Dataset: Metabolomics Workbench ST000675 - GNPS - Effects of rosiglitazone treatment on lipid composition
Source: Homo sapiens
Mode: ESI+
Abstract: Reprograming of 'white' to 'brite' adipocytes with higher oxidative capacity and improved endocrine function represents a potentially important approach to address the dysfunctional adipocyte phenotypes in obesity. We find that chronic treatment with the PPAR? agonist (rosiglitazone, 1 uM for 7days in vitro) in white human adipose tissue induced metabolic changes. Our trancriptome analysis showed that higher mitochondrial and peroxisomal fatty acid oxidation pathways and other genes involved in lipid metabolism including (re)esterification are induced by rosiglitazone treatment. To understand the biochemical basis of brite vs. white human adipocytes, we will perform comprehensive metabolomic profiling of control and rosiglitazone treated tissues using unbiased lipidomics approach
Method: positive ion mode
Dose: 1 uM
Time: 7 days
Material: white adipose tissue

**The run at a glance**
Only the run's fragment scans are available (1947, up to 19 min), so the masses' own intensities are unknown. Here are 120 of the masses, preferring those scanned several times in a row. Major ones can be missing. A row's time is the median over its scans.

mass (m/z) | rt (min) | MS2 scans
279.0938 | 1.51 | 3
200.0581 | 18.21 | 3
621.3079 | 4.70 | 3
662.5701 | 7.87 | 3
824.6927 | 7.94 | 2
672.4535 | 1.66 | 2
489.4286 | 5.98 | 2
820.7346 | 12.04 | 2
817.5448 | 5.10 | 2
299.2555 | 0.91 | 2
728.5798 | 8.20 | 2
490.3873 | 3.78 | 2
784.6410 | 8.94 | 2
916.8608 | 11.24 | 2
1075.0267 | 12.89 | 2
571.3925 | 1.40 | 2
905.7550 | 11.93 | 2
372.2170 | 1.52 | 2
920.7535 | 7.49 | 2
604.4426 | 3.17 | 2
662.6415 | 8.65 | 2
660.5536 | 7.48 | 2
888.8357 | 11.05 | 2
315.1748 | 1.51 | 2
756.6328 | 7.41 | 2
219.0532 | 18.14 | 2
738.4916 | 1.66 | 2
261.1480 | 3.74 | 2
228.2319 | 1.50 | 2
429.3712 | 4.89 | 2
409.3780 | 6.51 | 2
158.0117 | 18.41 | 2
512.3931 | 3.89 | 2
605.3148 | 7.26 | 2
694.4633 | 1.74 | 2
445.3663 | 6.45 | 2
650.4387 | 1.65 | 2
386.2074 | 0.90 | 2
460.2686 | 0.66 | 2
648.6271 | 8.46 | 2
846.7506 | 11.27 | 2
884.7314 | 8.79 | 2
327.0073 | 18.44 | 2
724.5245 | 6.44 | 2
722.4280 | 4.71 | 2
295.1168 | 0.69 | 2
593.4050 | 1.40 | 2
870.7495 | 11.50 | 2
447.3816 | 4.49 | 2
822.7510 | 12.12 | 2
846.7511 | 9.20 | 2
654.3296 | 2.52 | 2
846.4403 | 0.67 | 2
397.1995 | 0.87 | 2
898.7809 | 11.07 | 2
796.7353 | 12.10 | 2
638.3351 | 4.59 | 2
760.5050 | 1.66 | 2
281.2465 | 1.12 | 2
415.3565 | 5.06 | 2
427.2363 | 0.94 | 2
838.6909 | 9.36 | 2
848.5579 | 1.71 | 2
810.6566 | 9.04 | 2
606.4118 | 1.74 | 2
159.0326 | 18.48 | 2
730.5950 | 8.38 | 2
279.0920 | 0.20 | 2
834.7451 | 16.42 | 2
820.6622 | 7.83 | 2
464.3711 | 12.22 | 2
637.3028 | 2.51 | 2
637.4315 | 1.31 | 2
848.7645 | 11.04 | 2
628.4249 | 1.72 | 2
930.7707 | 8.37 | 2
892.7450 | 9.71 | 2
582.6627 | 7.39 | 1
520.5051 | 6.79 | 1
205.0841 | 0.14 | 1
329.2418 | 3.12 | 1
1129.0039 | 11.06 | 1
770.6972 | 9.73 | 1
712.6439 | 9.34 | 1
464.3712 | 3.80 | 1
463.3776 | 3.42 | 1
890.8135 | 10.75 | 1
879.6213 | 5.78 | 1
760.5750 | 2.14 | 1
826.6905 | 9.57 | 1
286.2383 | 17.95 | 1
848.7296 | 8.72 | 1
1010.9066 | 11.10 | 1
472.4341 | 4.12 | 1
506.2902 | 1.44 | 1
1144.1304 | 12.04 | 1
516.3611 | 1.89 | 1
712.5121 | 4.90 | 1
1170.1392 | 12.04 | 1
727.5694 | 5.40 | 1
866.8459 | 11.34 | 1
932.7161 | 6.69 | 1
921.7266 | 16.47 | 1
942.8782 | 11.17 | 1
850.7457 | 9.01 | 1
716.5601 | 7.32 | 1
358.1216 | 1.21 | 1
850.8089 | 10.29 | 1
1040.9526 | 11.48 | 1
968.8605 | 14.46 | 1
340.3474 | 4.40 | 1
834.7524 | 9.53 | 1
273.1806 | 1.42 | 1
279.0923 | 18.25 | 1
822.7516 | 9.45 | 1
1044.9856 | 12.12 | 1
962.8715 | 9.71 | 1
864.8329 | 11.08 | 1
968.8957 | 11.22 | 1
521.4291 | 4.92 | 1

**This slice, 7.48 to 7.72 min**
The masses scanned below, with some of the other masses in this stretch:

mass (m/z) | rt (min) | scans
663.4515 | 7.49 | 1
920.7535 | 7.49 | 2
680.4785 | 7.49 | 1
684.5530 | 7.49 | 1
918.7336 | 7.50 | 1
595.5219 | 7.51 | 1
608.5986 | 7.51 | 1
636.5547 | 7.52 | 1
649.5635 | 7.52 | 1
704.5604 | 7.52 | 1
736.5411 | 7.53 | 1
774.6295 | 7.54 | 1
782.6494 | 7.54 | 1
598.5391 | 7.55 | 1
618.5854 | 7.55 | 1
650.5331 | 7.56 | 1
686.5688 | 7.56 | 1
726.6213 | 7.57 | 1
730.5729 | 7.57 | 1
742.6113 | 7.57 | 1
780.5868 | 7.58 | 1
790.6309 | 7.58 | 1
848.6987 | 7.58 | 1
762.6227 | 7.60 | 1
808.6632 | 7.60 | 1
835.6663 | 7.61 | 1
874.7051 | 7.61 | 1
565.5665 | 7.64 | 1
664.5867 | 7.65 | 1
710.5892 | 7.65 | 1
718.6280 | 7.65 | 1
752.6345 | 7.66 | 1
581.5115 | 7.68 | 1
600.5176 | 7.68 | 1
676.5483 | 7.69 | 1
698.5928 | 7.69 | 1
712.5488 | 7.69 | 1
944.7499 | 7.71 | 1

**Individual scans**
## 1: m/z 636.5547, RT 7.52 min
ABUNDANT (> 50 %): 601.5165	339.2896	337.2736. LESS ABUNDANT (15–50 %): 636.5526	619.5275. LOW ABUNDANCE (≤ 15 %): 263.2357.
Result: diacylglycerol; DG 18:1_18:2; C39H70O5; [M+NH4]+.
Assigned peaks:
  636.5526 C39H74NO5+ (precursor)
  619.5275 C39H71O5+
  601.5165 C39H69O4+
  339.2896 C21H39O3+
  337.2736 C21H37O3+
  263.2357 C18H31O+

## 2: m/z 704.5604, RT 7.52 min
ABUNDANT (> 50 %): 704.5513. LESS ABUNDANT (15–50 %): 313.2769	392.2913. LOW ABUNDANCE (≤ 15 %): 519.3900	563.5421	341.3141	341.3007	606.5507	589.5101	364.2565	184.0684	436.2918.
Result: Losses from the precursor: C2H8NO4P to 563.5421. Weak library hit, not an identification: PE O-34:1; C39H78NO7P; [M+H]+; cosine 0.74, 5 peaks.

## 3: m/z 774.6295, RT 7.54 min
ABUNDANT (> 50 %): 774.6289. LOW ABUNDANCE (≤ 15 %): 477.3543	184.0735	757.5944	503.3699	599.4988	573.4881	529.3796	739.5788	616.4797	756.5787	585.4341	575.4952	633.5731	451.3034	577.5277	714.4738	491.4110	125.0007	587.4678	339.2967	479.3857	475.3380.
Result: [M+H]+ of PC O-36:1, C44H88NO7P (rule-based lipid annotation).
Assigned peaks:
  479.3857 C26H56O5P+
  184.0735 C5H15NO4P+
  125.0007 C2H6O4P+

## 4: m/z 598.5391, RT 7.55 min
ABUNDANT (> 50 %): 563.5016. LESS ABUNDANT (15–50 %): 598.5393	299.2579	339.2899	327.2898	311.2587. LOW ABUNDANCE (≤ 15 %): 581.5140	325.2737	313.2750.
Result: Lipid: DG 33:1 (C36H68O5, [M+NH4]+).
Assigned peaks:
  598.5393 C36H72NO5+ (precursor)
  581.5140 C36H69O5+
  563.5016 C36H67O4+
  339.2899 C21H39O3+
  327.2898 C20H39O3+
  325.2737 C20H37O3+
  313.2750 C19H37O3+
  311.2587 C19H35O3+
  299.2579 C18H35O3+

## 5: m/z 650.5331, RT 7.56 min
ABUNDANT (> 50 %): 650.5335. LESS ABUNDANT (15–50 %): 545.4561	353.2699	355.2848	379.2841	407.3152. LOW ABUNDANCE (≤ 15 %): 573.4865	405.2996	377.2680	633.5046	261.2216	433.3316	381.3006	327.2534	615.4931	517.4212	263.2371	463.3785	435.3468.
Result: Level 3: TG 36:3 | C39H68O6 | [M+NH4]+.
Assigned peaks:
  650.5335 C39H72NO6+ (precursor)
  573.4865 C37H65O4+
  545.4561 C35H61O4+
  463.3785 C29H51O4+
  435.3468 C27H47O4+
  433.3316 C27H45O4+
  407.3152 C25H43O4+
  405.2996 C25H41O4+
  381.3006 C23H41O4+
  379.2841 C23H39O4+
  377.2680 C23H37O4+
  355.2848 C21H39O4+
  353.2699 C21H37O4+
  327.2534 C19H35O4+
  263.2371 C18H31O+
  261.2216 C18H29O+

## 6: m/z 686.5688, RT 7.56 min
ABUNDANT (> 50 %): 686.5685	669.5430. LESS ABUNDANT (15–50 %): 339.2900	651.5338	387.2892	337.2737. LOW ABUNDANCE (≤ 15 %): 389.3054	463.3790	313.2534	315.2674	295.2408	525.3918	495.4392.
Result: Level 3: DG 40:6 | C43H72O5 | [M+NH4]+.
Assigned peaks:
  686.5685 C43H76NO5+ (precursor)
  669.5430 C43H73O5+
  651.5338 C43H71O4+
  495.4392 C31H59O4+
  463.3790 C29H51O4+
  389.3054 C25H41O3+
  387.2892 C25H39O3+
  339.2900 C21H39O3+
  337.2737 C21H37O3+
  315.2674 C22H35O+
  313.2534 C22H33O+
  295.2408 C22H31+

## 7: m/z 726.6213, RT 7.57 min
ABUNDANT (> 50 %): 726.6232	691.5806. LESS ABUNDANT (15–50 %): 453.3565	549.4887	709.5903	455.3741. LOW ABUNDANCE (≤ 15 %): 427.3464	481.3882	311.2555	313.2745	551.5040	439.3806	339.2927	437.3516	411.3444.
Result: Tentative composition C43H84NO7+. This scan alone may not settle the call.

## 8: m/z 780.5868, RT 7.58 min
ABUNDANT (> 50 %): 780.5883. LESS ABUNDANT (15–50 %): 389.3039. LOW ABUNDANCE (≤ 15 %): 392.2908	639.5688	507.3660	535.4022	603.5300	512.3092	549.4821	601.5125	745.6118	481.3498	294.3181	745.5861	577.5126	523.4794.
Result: C45H83NO7P+; most likely C45H82NO7P as [M+H]+. No structure assigned. Likely class: Glycerophospholipids.
Assigned peaks:
  780.5883 C45H83NO7P+ (precursor)
  639.5688 C43H75O3+
  392.2908 C20H43NO4P+
  389.3039 C25H41O3+
  294.3181 C20H40N+

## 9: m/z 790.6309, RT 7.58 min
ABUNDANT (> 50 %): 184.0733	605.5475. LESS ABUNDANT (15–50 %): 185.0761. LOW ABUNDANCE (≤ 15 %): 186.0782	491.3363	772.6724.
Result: Lipid: PC 36:0 (C44H88NO8P, [M+H]+).
Assigned peaks:
  605.5475 C39H73O4+
  184.0733 C5H15NO4P+

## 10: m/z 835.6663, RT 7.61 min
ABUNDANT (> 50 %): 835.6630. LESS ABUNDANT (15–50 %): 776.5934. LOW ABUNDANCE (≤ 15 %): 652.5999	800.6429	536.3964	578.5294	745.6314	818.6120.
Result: C47H93N2NaO6P+; most likely C47H93N2O6P as [M+Na]+. No structure assigned.
Assigned peaks:
  835.6630 C47H93N2NaO6P+ (precursor)
  776.5934 C44H84NNaO6P+

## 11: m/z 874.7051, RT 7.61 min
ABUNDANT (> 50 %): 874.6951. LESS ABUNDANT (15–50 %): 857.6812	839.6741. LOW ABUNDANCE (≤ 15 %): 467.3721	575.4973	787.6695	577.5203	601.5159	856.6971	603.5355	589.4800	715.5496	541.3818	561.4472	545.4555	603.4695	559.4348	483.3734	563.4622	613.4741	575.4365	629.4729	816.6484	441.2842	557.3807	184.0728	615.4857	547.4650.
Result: Losses from the precursor: NH3 to 857.6812, H2O to 856.6971, H2O + NH3 to 839.6741.

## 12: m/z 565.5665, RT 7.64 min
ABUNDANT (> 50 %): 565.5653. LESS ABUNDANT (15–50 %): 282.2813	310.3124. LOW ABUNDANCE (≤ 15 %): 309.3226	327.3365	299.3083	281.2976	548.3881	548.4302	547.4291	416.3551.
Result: [M+H]+ of C36H72N2O2; probably N-[2-(hexadecanoylamino)ethyl]octadecanamide, CCCCCCCCCCCCCCCCCC(=O)NCCNC(=O)CCCCCCCCCCCCCCC or a near isomer.
Assigned peaks:
  565.5653 C36H73N2O2+ (precursor)
  327.3365 C20H43N2O+
  310.3124 C20H40NO+
  299.3083 C18H39N2O+
  282.2813 C18H36NO+
  281.2976 C18H37N2+

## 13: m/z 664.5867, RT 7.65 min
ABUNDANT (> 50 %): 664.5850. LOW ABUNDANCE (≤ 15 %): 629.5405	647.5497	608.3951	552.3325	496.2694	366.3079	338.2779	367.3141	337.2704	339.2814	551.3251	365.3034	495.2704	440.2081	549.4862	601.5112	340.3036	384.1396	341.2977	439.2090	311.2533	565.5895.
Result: Tentative composition C41H78NO5+.

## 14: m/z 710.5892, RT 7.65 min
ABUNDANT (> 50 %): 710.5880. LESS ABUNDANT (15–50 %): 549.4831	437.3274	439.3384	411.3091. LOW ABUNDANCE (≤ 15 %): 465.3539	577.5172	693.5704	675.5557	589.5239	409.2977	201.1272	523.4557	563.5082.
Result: Tentative composition C42H80NO7+.

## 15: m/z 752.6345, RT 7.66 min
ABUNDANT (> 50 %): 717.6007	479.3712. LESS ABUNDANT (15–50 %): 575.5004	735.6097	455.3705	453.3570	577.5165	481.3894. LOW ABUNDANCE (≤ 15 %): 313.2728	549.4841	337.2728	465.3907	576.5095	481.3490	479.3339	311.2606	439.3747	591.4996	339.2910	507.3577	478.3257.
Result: Tentative composition C45H86NO7+.
Assigned peaks:
  735.6097 C45H83O7+
  717.6007 C45H81O6+
  591.4996 C37H67O5+
  577.5165 C37H69O4+
  575.5004 C37H67O4+
  549.4841 C35H65O4+
  481.3894 C29H53O5+
  479.3712 C29H51O5+
  465.3907 C29H53O4+
  455.3705 C27H51O5+
  453.3570 C27H49O5+
  339.2910 C21H39O3+
  337.2728 C21H37O3+
  313.2728 C19H37O3+
  311.2606 C19H35O3+

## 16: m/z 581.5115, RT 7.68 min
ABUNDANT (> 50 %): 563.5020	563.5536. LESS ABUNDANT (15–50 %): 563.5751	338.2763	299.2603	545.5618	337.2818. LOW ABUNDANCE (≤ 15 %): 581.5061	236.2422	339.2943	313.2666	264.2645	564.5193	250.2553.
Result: Composition C36H69O5+; not identified further. This scan alone may not settle the call.

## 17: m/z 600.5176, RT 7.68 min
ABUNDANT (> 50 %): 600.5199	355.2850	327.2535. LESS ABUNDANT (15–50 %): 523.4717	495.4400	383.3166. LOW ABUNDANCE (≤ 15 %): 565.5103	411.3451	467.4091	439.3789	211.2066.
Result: [M+NH4]+ of TG 32:0, C35H66O6 (rule-based lipid annotation).
Assigned peaks:
  600.5199 C35H70NO6+ (precursor)
  523.4717 C33H63O4+
  495.4400 C31H59O4+
  467.4091 C29H55O4+
  439.3789 C27H51O4+
  411.3451 C25H47O4+
  383.3166 C23H43O4+
  355.2850 C21H39O4+
  327.2535 C19H35O4+
  211.2066 C14H27O+

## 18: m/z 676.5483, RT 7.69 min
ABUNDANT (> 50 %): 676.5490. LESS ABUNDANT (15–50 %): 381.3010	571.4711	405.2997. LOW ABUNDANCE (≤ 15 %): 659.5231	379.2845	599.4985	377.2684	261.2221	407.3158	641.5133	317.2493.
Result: Level 3: TG 38:4 | C41H70O6 | [M+NH4]+.
Assigned peaks:
  676.5490 C41H74NO6+ (precursor)
  659.5231 C41H71O6+
  641.5133 C41H69O5+
  571.4711 C37H63O4+
  407.3158 C25H43O4+
  405.2997 C25H41O4+
  381.3010 C23H41O4+
  379.2845 C23H39O4+
  377.2684 C23H37O4+
  317.2493 C21H33O2+
  261.2221 C18H29O+

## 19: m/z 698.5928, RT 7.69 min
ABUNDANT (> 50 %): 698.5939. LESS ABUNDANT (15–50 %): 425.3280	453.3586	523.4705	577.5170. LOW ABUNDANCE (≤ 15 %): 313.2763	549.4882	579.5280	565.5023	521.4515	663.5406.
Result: Tentative composition C41H80NO7+.
Assigned peaks:
  698.5939 C41H80NO7+ (precursor)
  577.5170 C37H69O4+
  565.5023 C39H65O2+
  549.4882 C35H65O4+
  523.4705 C33H63O4+
  453.3586 C27H49O5+
  425.3280 C25H45O5+
  313.2763 C19H37O3+

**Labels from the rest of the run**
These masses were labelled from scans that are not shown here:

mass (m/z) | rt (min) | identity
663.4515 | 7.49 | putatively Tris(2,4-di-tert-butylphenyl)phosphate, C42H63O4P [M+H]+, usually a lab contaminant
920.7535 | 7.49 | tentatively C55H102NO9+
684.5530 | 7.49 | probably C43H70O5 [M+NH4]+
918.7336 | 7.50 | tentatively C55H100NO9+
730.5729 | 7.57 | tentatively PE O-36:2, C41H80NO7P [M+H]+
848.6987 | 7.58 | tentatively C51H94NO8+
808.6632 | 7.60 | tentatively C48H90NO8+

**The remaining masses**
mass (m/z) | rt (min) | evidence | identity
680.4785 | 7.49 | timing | probably [M+NH4]+ of the molecule that gives 663.4515 (putatively Tris(2,4-di-tert-butylphenyl)phosphate), usually a lab contaminant
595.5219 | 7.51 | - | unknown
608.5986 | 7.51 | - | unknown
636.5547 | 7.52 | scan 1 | DG 18:1_18:2, C39H70O5 [M+NH4]+
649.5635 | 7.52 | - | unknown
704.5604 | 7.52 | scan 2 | unknown
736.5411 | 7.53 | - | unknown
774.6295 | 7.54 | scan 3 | PC O-36:1, C44H88NO7P [M+H]+
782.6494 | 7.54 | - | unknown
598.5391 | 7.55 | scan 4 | DG 33:1, C36H68O5 [M+NH4]+
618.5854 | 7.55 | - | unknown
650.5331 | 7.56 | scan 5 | TG 36:3, C39H68O6 [M+NH4]+
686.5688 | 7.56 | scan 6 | DG 40:6, C43H72O5 [M+NH4]+
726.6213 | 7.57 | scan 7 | tentatively C43H84NO7+
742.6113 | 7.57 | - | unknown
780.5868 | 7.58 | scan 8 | probably C45H82NO7P [M+H]+
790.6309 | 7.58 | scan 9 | PC 36:0, C44H88NO8P [M+H]+
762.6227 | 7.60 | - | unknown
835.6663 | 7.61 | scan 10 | probably C47H93N2O6P [M+Na]+
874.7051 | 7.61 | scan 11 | unknown
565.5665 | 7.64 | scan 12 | likely N-[2-(hexadecanoylamino)ethyl]octadecanamide or an isomer, C36H72N2O2 [M+H]+, usually a lab contaminant
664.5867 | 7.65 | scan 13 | tentatively C41H78NO5+
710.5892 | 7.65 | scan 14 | tentatively C42H80NO7+
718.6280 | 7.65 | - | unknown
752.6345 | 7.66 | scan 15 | tentatively C45H86NO7+
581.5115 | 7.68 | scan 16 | probably C36H69O5+
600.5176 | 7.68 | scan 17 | TG 32:0, C35H66O6 [M+NH4]+
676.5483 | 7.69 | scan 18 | TG 38:4, C41H70O6 [M+NH4]+
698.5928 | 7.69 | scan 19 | tentatively C41H80NO7+
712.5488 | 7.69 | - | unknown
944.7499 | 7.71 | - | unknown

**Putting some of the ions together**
- At 7.49 min, 2 masses probably come from one molecule, putatively Tris(2,4-di-tert-butylphenyl)phosphate (C42H63O4P), usually a lab contaminant: 663.4515 [M+H]+ and 680.4785 [M+NH4]+.